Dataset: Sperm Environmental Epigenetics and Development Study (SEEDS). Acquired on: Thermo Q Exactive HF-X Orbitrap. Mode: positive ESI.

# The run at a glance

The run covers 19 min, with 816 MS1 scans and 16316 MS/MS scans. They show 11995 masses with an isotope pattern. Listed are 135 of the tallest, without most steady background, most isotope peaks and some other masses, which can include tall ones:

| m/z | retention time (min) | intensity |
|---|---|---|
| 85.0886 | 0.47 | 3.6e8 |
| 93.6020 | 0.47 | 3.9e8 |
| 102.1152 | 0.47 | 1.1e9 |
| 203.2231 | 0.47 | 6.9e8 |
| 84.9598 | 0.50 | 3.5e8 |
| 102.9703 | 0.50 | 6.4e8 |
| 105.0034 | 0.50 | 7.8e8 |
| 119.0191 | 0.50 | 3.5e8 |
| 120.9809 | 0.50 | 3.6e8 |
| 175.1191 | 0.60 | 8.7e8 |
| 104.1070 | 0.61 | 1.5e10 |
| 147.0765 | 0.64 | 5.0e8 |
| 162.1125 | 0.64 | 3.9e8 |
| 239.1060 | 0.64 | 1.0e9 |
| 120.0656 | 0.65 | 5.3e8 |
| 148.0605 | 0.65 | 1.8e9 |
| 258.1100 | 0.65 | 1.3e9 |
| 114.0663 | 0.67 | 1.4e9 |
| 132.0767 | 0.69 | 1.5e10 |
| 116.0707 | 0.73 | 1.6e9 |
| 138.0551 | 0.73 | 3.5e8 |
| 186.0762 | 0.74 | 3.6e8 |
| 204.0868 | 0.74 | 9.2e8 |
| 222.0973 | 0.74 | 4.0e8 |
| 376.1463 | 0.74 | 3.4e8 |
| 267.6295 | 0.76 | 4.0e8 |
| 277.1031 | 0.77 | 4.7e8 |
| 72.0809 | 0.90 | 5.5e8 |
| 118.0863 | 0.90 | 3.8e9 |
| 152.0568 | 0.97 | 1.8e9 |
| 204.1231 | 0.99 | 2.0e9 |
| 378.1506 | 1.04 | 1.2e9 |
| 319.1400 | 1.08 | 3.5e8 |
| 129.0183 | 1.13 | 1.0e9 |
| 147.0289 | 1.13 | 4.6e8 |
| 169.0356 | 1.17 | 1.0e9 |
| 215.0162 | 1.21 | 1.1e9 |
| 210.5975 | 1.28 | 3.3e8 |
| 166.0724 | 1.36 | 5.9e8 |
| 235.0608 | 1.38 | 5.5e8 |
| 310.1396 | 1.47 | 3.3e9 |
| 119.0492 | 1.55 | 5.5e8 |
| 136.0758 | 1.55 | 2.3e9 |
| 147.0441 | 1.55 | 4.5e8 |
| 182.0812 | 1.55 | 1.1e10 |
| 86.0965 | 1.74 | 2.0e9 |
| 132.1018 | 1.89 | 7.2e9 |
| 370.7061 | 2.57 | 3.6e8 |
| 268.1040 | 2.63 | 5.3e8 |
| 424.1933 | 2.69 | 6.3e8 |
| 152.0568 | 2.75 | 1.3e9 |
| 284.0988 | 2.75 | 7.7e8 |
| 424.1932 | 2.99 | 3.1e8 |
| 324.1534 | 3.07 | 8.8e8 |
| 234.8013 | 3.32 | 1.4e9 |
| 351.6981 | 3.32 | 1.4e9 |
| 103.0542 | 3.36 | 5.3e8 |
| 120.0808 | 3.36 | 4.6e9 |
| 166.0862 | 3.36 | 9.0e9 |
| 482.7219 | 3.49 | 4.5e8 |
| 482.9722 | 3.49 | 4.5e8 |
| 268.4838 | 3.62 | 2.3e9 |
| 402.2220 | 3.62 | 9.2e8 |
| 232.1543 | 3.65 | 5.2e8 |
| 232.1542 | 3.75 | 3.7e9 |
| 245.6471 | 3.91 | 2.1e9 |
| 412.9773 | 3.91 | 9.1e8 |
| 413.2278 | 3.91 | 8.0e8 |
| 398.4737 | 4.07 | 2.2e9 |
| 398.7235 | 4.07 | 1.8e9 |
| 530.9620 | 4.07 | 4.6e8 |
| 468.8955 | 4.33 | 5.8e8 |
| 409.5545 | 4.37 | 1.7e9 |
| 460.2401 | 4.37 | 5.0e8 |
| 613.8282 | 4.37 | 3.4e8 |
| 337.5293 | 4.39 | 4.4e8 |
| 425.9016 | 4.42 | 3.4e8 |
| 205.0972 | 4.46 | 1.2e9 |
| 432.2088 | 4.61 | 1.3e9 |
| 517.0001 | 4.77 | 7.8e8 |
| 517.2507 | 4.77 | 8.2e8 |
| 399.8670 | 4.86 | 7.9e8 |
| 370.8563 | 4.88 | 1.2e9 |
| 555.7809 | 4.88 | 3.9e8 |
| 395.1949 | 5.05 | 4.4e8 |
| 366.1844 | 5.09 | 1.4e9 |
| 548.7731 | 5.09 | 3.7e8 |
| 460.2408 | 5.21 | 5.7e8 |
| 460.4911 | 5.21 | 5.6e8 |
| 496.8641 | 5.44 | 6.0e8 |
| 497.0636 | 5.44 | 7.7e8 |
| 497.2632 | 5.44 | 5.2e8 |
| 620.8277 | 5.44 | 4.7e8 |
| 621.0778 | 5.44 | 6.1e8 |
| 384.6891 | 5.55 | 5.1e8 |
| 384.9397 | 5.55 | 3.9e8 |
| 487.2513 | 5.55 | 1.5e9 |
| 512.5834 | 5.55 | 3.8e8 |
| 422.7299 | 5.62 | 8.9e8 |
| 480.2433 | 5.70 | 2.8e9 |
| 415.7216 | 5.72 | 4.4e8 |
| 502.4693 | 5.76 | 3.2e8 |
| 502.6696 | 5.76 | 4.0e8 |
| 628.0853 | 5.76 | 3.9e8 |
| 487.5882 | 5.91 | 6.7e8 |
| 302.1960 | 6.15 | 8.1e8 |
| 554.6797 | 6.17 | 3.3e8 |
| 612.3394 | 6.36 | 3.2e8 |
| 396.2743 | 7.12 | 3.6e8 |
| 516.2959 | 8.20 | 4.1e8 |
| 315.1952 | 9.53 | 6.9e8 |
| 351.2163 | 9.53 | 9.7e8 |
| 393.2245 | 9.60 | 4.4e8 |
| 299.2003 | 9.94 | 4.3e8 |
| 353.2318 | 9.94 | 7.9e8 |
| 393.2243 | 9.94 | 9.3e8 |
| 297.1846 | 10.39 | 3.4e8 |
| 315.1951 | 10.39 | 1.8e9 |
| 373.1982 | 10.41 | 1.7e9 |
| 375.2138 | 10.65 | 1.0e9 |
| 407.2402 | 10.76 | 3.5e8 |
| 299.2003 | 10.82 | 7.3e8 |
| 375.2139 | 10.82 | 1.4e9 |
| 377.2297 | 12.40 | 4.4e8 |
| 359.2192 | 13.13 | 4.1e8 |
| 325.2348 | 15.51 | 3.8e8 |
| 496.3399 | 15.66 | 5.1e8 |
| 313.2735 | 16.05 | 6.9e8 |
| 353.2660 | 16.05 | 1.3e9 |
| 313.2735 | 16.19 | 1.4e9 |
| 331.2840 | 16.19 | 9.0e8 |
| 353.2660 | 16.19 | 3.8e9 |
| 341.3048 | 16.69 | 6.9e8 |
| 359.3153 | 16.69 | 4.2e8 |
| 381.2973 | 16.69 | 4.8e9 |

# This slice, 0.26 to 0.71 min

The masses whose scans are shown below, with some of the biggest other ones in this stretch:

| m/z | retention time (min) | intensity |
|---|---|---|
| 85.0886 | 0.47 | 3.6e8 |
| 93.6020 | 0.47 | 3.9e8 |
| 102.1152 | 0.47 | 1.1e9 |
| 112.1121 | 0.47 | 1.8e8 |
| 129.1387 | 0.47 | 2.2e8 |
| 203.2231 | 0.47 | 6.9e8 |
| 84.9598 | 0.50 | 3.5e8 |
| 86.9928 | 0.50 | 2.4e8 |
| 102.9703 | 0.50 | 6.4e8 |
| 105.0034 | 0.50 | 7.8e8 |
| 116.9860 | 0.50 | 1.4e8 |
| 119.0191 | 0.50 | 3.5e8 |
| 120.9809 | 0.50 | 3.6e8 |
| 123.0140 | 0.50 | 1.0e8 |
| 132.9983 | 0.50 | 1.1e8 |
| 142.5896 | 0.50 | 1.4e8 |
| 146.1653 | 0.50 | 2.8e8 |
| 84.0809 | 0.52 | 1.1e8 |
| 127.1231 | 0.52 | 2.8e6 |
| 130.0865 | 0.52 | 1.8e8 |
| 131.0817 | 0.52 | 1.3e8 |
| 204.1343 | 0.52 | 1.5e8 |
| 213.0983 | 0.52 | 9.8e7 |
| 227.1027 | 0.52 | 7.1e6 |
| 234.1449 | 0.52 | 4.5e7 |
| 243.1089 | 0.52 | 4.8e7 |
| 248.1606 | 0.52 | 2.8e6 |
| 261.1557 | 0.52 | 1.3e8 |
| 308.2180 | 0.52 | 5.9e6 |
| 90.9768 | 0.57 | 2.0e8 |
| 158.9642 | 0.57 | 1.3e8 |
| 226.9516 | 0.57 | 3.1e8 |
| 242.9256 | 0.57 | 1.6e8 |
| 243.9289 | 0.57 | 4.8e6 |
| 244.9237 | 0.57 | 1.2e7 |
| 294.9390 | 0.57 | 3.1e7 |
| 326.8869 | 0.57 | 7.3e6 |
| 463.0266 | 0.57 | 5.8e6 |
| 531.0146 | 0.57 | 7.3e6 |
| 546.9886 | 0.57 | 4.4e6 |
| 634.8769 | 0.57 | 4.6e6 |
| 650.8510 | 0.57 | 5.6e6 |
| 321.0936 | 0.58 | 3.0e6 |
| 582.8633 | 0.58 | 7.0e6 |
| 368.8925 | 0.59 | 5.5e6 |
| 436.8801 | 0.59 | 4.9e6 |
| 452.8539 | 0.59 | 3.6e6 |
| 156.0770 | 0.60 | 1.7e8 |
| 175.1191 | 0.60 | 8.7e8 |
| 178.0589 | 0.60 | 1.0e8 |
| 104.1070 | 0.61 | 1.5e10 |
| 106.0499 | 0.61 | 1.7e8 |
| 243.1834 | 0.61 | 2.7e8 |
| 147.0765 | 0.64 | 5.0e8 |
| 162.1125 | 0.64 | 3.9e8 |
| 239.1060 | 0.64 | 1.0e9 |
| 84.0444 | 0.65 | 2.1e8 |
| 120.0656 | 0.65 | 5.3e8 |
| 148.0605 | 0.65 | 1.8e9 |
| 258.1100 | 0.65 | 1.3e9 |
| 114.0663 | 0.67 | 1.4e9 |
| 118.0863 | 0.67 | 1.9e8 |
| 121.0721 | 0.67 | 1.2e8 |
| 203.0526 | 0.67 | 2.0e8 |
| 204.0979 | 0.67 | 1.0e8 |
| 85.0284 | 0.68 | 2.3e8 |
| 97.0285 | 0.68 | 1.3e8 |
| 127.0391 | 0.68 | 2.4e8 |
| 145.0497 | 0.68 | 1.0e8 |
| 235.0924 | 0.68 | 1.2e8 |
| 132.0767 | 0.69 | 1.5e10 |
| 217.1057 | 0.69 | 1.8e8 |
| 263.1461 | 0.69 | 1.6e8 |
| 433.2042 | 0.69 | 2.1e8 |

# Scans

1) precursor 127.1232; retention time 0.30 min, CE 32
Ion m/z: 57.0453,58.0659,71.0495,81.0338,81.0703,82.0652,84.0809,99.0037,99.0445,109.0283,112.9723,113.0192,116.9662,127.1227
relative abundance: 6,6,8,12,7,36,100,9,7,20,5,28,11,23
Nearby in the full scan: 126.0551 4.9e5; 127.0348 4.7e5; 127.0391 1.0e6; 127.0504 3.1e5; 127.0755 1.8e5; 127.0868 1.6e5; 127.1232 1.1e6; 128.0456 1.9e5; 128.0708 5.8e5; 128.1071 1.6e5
Composition C7H15N2+; not identified further. A better scan would help confirm this. The spectrum may be mixed.
Assigned peaks:
- m/z 57.0453 C2H5N2+ (loss of C5H10)
- m/z 58.0659 C3H8N+ (loss of C4H7N)
- m/z 81.0703 C6H9+ (loss of CH6N2)
- m/z 82.0652 C5H8N+ (loss of C2H7N)
- m/z 84.0809 C5H10N+ (loss of C2H5N)
- m/z 127.1227 C7H15N2+ (precursor)

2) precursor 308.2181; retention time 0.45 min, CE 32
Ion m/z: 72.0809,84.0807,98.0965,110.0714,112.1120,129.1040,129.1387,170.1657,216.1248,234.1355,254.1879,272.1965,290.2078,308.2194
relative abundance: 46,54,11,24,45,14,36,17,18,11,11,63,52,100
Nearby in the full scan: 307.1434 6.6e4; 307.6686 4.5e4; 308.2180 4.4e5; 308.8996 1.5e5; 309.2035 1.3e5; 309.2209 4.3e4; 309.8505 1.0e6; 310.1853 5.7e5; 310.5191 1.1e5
Ion C13H30N3O5+, likely [M+H]+ of C13H29N3O5; structure open.
Assigned peaks:
- m/z 72.0809 C4H10N+
- m/z 84.0807 C5H10N+
- m/z 98.0965 C6H12N+
- m/z 110.0714 C5H8N3+
- m/z 112.1120 C7H14N+ (loss of C6H16N2O5)
- m/z 129.1387 C7H17N2+ (loss of C6H13NO5)
- m/z 170.1657 C9H20N3+ (loss of C4H10O5)
- m/z 272.1965 C13H26N3O3+ (loss of 2 H2O)
- m/z 290.2078 C13H28N3O4+ (loss of H2O)
- m/z 308.2194 C13H30N3O5+ (precursor)

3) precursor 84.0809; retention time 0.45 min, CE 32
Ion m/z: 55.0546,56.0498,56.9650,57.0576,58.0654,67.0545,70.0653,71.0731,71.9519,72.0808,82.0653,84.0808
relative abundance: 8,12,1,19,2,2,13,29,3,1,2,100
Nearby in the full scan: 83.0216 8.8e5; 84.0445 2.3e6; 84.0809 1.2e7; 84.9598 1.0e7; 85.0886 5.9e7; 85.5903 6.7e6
Composition C5H10N+; not identified further. May be an in-source fragment.
Assigned peaks:
- m/z 55.0546 C4H7+ (loss of CH3N)
- m/z 56.0498 C3H6N+ (loss of C2H4)
- m/z 58.0654 C3H8N+ (loss of C2H2)
- m/z 67.0545 C5H7+ (loss of NH3)
- m/z 70.0653 C4H8N+ (loss of CH2)
- m/z 84.0808 C5H10N+ (precursor)

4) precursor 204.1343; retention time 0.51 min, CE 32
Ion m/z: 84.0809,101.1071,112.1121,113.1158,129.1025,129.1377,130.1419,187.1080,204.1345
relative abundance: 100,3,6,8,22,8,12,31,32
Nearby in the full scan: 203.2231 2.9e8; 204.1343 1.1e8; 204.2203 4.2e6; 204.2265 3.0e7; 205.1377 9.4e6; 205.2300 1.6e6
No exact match. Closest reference: Lysyl-serine, NCCCCC(N)C(=O)NC(CO)C(=O)O ([M+H]+ 234.1448), shifted by -30.0106 (-CH2O). So [M+H]+ of C8H17N3O3. The formula is firmer than the structure.
Assigned peaks:
- m/z 84.0809 C5H10N+ (loss of C3H8N2O3)
- m/z 101.1071 C5H13N2+ (loss of C3H5NO3)
- m/z 129.1025 C6H13N2O+ (loss of C2H5NO2)
- m/z 187.1080 C8H15N2O3+ (loss of NH3)
- m/z 204.1345 C8H18N3O3+ (precursor)

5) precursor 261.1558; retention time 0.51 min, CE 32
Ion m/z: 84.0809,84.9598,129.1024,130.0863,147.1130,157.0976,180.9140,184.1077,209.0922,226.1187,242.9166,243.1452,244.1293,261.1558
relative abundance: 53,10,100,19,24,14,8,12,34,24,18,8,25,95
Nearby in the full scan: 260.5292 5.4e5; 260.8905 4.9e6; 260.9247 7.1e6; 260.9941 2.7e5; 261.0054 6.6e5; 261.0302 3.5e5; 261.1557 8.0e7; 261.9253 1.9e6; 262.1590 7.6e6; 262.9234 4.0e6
[M+H]+ of C10H20N4O4; a weak lead is Asparaginyl-Lysine, NCCCCC(NC(=O)C(N)CC(N)=O)C(=O)O or something close to it. Class: Carboxylic acids and derivatives.
Assigned peaks:
- m/z 84.0809 C5H10N+ (loss of C5H11N3O4)
- m/z 129.1024 C6H13N2O+ (loss of C4H8N2O3)
- m/z 130.0863 C6H12NO2+ (loss of C4H9N3O2)
- m/z 147.1130 C6H15N2O2+ (loss of C4H6N2O2)
- m/z 157.0976 C7H13N2O2+ (loss of C3H8N2O2)
- m/z 184.1077 C8H14N3O2+ (loss of C2H7NO2)
- m/z 226.1187 C10H16N3O3+ (loss of H2O + NH3)
- m/z 243.1452 C10H19N4O3+ (loss of H2O)
- m/z 244.1293 C10H18N3O4+ (loss of NH3)
- m/z 261.1558 C10H21N4O4+ (precursor)

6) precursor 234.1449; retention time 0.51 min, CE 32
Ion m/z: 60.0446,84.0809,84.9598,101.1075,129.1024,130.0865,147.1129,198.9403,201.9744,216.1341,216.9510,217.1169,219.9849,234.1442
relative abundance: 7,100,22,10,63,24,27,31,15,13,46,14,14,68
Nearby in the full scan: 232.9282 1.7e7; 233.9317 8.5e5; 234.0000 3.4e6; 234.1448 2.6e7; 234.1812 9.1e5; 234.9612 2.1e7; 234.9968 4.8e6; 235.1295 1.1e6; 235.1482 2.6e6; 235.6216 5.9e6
Ion C9H20N3O4+, likely [M+H]+ of C9H19N3O4; structure open. Class: Carboxylic acids and derivatives. A better scan would help confirm this.
Assigned peaks:
- m/z 60.0446 C2H6NO+ (loss of C7H14N2O3)
- m/z 84.0809 C5H10N+ (loss of C4H10N2O4)
- m/z 101.1075 C5H13N2+ (loss of C4H7NO4)
- m/z 129.1024 C6H13N2O+ (loss of C3H7NO3)
- m/z 130.0865 C6H12NO2+ (loss of C3H8N2O2)
- m/z 147.1129 C6H15N2O2+ (loss of C3H5NO2)
- m/z 216.1341 C9H18N3O3+ (loss of H2O)
- m/z 234.1442 C9H20N3O4+ (precursor)

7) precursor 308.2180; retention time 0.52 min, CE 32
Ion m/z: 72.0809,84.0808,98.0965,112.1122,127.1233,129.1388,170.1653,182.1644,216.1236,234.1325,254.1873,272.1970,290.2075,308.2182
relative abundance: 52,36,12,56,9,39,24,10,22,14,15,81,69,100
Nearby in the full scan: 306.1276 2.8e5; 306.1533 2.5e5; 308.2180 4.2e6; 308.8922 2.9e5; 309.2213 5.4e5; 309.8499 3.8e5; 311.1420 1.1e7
Ion C13H30N3O5+, likely [M+H]+ of C13H29N3O5; structure open. Class: Organooxygen compounds.
Assigned peaks:
- m/z 72.0809 C4H10N+
- m/z 84.0808 C5H10N+
- m/z 98.0965 C6H12N+
- m/z 112.1122 C7H14N+ (loss of C6H16N2O5)
- m/z 127.1233 C7H15N2+ (loss of C6H15NO5)
- m/z 129.1388 C7H17N2+ (loss of C6H13NO5)
- m/z 170.1653 C9H20N3+ (loss of C4H10O5)
- m/z 182.1644 C10H20N3+
- m/z 216.1236 C10H18NO4+
- m/z 254.1873 C13H24N3O2+ (loss of 3 H2O)
- m/z 272.1970 C13H26N3O3+ (loss of 2 H2O)
- m/z 290.2075 C13H28N3O4+ (loss of H2O)
- m/z 308.2182 C13H30N3O5+ (precursor)

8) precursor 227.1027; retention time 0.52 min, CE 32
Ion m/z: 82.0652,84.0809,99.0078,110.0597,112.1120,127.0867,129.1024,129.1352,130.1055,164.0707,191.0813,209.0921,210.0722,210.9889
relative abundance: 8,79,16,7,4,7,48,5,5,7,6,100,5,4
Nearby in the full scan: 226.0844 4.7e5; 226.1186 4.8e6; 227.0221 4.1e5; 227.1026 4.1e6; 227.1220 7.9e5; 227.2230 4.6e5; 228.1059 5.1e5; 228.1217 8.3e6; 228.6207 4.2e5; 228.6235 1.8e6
[M+H]+ of C10H14N2O4; a weak lead is 4-oxo-4-[(2-oxoazepan-3-yl)amino]but-2-enoic acid, O=C(O)C=CC(=O)NC1CCCCNC1=O or something close to it. Class: Carboxylic acids and derivatives.
Assigned peaks:
- m/z 82.0652 C5H8N+ (loss of C5H7NO4)
- m/z 84.0809 C5H10N+ (loss of C5H5NO4)
- m/z 99.0078 C4H3O3+ (loss of C6H12N2O)
- m/z 110.0597 C6H8NO+ (loss of C4H7NO3)
- m/z 112.1120 C7H14N+ (loss of C3HNO4)
- m/z 127.0867 C6H11N2O+ (loss of C4H4O3)
- m/z 129.1024 C6H13N2O+ (loss of C4H2O3)
- m/z 164.0707 C9H10NO2+ (loss of CH5NO2)
- m/z 191.0813 C10H11N2O2+ (loss of 2 H2O)
- m/z 209.0921 C10H13N2O3+ (loss of H2O)
Structure candidates for C10H14N2O4 [M+H]+, most likely first:
- 4-oxo-4-[(2-oxoazepan-3-yl)amino]but-2-enoic acid, O=C(O)C=CC(=O)NC1CCCCNC1=O (0.35)
- other (0.65)

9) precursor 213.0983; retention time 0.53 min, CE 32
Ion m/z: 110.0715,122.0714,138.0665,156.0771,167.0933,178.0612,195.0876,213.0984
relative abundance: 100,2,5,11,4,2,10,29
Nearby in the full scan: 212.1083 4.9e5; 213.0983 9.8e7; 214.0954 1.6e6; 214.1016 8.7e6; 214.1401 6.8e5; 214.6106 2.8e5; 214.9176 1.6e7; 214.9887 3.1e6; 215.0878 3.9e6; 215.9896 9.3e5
Likely Gly-his, NCC(=O)NC(Cc1cnc[nH]1)C(=O)O or a close isomer (C8H12N4O3, [M+H]+).
Assigned peaks:
- m/z 110.0715 C5H8N3+ (loss of C3H5NO3)
- m/z 138.0665 C6H8N3O+ (loss of C2H5NO2)
- m/z 156.0771 C6H10N3O2+ (loss of C2H3NO)
- m/z 167.0933 C7H11N4O+ (loss of CH2O2)
- m/z 195.0876 C8H11N4O2+ (loss of H2O)
- m/z 213.0984 C8H13N4O3+ (precursor)

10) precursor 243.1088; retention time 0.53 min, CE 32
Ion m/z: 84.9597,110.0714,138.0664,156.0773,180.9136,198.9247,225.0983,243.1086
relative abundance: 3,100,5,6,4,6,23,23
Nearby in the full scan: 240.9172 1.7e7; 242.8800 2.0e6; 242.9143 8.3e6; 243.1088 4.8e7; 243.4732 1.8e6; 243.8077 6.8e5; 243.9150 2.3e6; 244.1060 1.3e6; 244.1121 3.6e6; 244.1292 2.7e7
Composition C9H15N4O4+; not identified further. Class: Carboxylic acids and derivatives.
Assigned peaks:
- m/z 110.0714 C5H8N3+ (loss of C4H7NO4)
- m/z 138.0664 C6H8N3O+ (loss of C3H7NO3)
- m/z 156.0773 C6H10N3O2+ (loss of C3H5NO2)
- m/z 225.0983 C9H13N4O3+ (loss of H2O)
- m/z 243.1086 C9H15N4O4+ (precursor)

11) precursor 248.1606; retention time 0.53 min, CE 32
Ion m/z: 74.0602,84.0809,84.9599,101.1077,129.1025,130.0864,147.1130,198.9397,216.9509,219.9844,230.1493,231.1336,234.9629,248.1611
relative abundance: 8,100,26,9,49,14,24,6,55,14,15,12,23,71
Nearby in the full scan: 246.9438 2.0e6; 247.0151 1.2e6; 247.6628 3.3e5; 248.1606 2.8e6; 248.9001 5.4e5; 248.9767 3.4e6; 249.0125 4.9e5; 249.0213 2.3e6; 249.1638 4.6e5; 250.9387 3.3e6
Ion C10H22N3O4+, likely [M+H]+ of C10H21N3O4; structure open. Class: Carboxylic acids and derivatives.
Assigned peaks:
- m/z 74.0602 C3H8NO+ (loss of C7H14N2O3)
- m/z 84.0809 C5H10N+ (loss of C5H12N2O4)
- m/z 101.1077 C5H13N2+ (loss of C5H9NO4)
- m/z 129.1025 C6H13N2O+ (loss of C4H9NO3)
- m/z 130.0864 C6H12NO2+ (loss of C4H10N2O2)
- m/z 147.1130 C6H15N2O2+ (loss of C4H7NO2)
- m/z 230.1493 C10H20N3O3+ (loss of H2O)
- m/z 231.1336 C10H19N2O4+ (loss of NH3)
- m/z 248.1611 C10H22N3O4+ (precursor)

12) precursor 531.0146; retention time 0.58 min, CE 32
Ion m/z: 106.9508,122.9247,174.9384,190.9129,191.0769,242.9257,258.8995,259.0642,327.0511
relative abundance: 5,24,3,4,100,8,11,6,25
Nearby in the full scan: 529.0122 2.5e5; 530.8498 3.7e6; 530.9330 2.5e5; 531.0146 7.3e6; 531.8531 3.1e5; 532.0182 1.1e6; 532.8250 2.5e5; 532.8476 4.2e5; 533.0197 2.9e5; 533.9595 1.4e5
No confident formula. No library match.

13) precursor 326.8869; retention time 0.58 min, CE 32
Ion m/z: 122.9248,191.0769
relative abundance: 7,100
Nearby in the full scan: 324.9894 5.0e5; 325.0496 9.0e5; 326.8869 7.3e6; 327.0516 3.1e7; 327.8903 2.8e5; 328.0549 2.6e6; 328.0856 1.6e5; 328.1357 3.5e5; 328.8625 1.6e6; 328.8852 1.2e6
Likely inorganic or metal-containing ion. A better scan would help confirm this. The spectrum may be mixed.

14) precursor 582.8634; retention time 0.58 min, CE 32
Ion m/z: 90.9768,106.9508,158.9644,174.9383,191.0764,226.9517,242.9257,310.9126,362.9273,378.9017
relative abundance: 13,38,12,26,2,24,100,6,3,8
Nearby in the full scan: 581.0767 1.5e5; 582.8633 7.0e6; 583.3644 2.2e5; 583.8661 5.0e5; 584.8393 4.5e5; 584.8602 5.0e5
Likely inorganic or metal-containing ion.

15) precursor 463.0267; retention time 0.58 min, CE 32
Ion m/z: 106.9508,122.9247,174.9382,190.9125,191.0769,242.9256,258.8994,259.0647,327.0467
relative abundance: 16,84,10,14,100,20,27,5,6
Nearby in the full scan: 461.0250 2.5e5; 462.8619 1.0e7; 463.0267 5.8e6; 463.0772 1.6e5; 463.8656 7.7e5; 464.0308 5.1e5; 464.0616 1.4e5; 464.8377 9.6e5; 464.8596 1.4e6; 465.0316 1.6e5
Likely inorganic or metal-containing ion. A better scan would help confirm this. The spectrum may be mixed.

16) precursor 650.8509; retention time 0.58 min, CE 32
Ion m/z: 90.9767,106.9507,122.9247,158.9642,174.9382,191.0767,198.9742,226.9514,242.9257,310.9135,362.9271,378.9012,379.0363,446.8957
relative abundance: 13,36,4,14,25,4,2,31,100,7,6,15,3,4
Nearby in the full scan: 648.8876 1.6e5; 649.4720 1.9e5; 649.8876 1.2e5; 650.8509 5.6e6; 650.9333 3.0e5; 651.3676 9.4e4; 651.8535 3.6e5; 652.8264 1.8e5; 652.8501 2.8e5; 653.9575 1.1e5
Likely inorganic or metal-containing ion.

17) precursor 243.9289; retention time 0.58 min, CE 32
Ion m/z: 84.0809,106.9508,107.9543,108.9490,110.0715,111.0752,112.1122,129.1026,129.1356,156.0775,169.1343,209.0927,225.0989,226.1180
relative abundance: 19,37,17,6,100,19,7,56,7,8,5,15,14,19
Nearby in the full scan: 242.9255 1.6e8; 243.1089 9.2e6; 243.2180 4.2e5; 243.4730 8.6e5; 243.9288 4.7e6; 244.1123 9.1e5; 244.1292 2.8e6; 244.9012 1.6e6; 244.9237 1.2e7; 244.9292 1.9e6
Likely inorganic or metal-containing ion. A better scan would help confirm this. The spectrum may be mixed.

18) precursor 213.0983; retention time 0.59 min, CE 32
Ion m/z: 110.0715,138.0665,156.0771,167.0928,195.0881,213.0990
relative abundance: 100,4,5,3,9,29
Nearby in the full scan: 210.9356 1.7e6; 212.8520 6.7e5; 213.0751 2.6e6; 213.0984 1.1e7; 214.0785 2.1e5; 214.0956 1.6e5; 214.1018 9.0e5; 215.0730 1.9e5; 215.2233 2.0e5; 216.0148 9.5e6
Composition C8H13N4O3+; not identified further. Class: Carboxylic acids and derivatives.
Assigned peaks:
- m/z 110.0715 C5H8N3+ (loss of C3H5NO3)
- m/z 138.0665 C6H8N3O+ (loss of C2H5NO2)
- m/z 156.0771 C6H10N3O2+ (loss of C2H3NO)
- m/z 195.0881 C8H11N4O2+ (loss of H2O)
- m/z 213.0990 C8H13N4O3+ (precursor)

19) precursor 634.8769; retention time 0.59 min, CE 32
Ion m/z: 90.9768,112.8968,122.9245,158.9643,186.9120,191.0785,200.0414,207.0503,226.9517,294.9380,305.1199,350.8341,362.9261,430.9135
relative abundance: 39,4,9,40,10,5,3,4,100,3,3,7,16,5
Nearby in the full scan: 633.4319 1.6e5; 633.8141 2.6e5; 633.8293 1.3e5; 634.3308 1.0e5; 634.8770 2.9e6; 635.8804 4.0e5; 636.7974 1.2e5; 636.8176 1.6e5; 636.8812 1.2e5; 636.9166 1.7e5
Likely salt cluster ion.

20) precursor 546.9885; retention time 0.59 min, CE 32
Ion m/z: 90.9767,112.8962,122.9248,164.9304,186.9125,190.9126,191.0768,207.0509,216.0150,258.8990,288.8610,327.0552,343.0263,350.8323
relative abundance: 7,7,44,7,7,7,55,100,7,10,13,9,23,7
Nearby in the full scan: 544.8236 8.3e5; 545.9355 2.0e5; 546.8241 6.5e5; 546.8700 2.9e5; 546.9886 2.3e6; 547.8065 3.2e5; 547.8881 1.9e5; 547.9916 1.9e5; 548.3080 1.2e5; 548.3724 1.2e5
Likely inorganic or metal-containing ion. A better scan would help confirm this.

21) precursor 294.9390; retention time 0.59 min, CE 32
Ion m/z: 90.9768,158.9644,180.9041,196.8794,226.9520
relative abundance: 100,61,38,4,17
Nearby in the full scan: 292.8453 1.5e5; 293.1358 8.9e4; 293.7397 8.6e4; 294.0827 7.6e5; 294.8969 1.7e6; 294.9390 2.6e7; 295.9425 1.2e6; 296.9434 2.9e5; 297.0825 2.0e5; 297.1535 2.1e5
Likely salt cluster ion.

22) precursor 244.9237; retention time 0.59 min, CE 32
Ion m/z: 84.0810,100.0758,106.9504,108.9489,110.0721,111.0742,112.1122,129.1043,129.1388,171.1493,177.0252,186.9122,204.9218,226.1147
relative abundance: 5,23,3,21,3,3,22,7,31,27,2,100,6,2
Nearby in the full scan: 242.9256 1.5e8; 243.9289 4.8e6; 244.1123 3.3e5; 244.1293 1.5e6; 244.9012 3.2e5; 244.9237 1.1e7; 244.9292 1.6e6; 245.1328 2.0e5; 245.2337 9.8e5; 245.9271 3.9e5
No confident formula. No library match.

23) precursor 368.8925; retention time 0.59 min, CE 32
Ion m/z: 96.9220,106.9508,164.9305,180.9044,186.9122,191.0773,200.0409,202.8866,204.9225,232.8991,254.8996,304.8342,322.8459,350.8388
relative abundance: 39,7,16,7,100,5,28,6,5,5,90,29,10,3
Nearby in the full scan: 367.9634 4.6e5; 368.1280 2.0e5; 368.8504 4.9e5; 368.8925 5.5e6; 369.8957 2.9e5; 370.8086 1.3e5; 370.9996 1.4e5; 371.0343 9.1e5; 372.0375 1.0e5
Likely inorganic or metal-containing ion.

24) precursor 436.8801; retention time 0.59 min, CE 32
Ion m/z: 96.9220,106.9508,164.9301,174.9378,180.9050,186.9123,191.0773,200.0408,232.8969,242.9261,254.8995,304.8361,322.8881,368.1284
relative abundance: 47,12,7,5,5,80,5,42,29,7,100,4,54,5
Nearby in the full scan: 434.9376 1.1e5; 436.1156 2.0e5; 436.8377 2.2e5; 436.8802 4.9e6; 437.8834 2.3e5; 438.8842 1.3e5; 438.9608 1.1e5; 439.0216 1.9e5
Likely inorganic or metal-containing ion.

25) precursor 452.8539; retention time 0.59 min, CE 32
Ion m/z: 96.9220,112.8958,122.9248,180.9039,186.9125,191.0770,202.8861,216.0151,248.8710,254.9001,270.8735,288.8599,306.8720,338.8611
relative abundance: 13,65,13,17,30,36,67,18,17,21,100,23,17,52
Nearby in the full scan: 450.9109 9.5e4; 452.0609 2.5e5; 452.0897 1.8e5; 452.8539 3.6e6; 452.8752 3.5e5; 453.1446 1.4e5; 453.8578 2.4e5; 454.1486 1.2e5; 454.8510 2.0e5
Likely inorganic or metal-containing ion.

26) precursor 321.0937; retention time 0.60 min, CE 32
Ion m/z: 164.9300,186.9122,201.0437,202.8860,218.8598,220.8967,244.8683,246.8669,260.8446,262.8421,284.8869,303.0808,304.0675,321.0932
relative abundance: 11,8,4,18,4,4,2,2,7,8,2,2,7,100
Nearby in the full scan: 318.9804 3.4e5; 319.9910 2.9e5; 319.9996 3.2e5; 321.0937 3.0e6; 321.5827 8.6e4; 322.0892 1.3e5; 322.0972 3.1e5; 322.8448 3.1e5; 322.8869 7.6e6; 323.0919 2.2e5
Composition C10H19KN4NaO4+; not identified further. This ion alone may not settle the call.

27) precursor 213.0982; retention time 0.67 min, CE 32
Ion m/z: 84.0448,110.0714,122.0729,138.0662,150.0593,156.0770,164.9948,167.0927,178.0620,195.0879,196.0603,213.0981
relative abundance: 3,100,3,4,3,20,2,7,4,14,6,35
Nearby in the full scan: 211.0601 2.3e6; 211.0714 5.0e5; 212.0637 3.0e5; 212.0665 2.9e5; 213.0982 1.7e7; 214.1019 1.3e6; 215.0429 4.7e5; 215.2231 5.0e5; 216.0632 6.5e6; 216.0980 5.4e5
Composition C8H13N4O3+; not identified further. Class: Carboxylic acids and derivatives.
Assigned peaks:
- m/z 110.0714 C5H8N3+ (loss of C3H5NO3)
- m/z 138.0662 C6H8N3O+ (loss of C2H5NO2)
- m/z 156.0770 C6H10N3O2+ (loss of C2H3NO)
- m/z 167.0927 C7H11N4O+ (loss of CH2O2)
- m/z 195.0879 C8H11N4O2+ (loss of H2O)
- m/z 213.0981 C8H13N4O3+ (precursor)

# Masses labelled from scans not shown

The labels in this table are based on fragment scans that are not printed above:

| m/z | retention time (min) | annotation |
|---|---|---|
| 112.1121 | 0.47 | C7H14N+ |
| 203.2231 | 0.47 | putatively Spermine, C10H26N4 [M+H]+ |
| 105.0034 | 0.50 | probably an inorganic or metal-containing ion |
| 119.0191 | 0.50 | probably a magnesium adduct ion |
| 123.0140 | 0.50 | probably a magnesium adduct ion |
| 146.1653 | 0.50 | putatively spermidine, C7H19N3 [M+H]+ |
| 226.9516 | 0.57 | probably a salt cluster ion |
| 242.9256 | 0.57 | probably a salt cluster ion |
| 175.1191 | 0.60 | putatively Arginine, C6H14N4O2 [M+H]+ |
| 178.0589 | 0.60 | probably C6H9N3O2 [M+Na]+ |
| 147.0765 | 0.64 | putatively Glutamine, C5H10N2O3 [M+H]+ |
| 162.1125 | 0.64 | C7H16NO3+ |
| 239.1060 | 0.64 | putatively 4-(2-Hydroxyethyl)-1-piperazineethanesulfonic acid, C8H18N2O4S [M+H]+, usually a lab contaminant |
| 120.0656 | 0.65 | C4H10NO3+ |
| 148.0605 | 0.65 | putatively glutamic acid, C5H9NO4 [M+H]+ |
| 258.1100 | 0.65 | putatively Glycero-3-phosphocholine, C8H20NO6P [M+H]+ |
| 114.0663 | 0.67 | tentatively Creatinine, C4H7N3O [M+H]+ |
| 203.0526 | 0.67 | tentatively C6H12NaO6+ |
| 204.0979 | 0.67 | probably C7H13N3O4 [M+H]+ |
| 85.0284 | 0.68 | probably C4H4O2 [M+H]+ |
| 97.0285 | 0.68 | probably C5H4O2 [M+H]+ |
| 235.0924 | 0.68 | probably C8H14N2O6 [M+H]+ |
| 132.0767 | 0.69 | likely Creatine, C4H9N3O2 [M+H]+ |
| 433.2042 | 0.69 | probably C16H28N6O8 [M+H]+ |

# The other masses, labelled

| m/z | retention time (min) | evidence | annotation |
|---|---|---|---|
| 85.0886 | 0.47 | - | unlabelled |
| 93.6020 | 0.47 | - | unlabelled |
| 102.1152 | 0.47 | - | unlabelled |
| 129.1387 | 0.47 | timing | probably [M+H-NH3]+ of the molecule that gives 146.1653 (putatively spermidine) |
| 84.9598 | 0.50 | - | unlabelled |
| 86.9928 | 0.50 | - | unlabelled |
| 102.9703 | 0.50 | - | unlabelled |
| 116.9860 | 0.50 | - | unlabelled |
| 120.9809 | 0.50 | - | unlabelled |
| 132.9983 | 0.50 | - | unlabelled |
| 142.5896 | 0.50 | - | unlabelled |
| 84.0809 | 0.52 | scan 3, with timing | C5H10N+, probably an in-source fragment of the molecule that gives 261.1557 (tentatively Asparaginyl-Lysine or an isomer) |
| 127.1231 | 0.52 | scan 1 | probably C7H15N2+ (the spectrum may be mixed) |
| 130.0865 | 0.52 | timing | probably an in-source fragment of the molecule that gives 261.1557 (tentatively Asparaginyl-Lysine or an isomer) |
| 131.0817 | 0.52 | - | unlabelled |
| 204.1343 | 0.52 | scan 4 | probably C8H17N3O3 [M+H]+ |
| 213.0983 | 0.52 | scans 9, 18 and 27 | likely Gly-his or an isomer, C8H12N4O3 [M+H]+ |
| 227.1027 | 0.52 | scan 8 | tentatively 4-oxo-4-[(2-oxoazepan-3-yl)amino]but-2-enoic acid or an isomer, C10H14N2O4 [M+H]+ |
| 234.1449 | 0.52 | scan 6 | probably C9H19N3O4 [M+H]+ |
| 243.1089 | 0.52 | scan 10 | C9H15N4O4+ |
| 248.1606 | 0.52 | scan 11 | probably C10H21N3O4 [M+H]+ |
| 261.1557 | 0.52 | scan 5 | tentatively Asparaginyl-Lysine or an isomer, C10H20N4O4 [M+H]+ |
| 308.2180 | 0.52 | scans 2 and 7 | probably C13H29N3O5 [M+H]+ |
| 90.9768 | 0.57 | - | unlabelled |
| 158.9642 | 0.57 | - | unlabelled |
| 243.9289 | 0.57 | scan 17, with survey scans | probably an isotope peak of 242.9256 |
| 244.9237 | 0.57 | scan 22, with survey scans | probably an isotope peak of 242.9256 |
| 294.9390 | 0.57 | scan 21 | probably a salt cluster ion |
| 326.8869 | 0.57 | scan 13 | probably an inorganic or metal-containing ion |
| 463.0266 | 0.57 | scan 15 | probably an inorganic or metal-containing ion |
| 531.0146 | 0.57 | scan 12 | unlabelled |
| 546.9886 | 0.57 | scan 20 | probably an inorganic or metal-containing ion |
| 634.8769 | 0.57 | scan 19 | probably a salt cluster ion |
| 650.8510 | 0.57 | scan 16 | probably an inorganic or metal-containing ion |
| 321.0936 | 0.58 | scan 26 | probably C10H19KN4NaO4+ |
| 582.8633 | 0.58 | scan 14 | probably an inorganic or metal-containing ion |
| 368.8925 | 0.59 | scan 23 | probably an inorganic or metal-containing ion |
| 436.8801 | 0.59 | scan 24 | probably an inorganic or metal-containing ion |
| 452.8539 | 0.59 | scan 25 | probably an inorganic or metal-containing ion |
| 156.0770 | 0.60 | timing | probably [M+H]+ of the molecule that gives 178.0589 (C6H9N3O2) |
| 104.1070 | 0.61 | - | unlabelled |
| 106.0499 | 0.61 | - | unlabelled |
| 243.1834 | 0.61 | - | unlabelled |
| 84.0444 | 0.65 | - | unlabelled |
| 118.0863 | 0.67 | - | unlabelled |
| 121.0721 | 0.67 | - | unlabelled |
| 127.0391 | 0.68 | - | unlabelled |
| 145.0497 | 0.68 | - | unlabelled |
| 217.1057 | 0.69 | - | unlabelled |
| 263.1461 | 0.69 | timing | probably [2M+H]+ of the molecule that gives 132.0767 (likely Creatine) |

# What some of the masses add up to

- At 0.50 min, 2 masses probably come from one molecule, putatively spermidine (C7H19N3): 146.1653 [M+H]+ and 129.1387 [M+H-NH3]+.
- At 0.52 min, 3 masses probably come from one molecule, tentatively Asparaginyl-Lysine or an isomer (C10H20N4O4): 261.1557 [M+H]+, 84.0809 fragment and 130.0865 fragment.
- At 0.60 min, 2 masses probably come from one molecule, C6H9N3O2: 178.0589 [M+Na]+ and 156.0770 [M+H]+.
- At 0.69 min, 2 masses probably come from one molecule, likely Creatine (C4H9N3O2): 132.0767 [M+H]+ and 263.1461 [2M+H]+.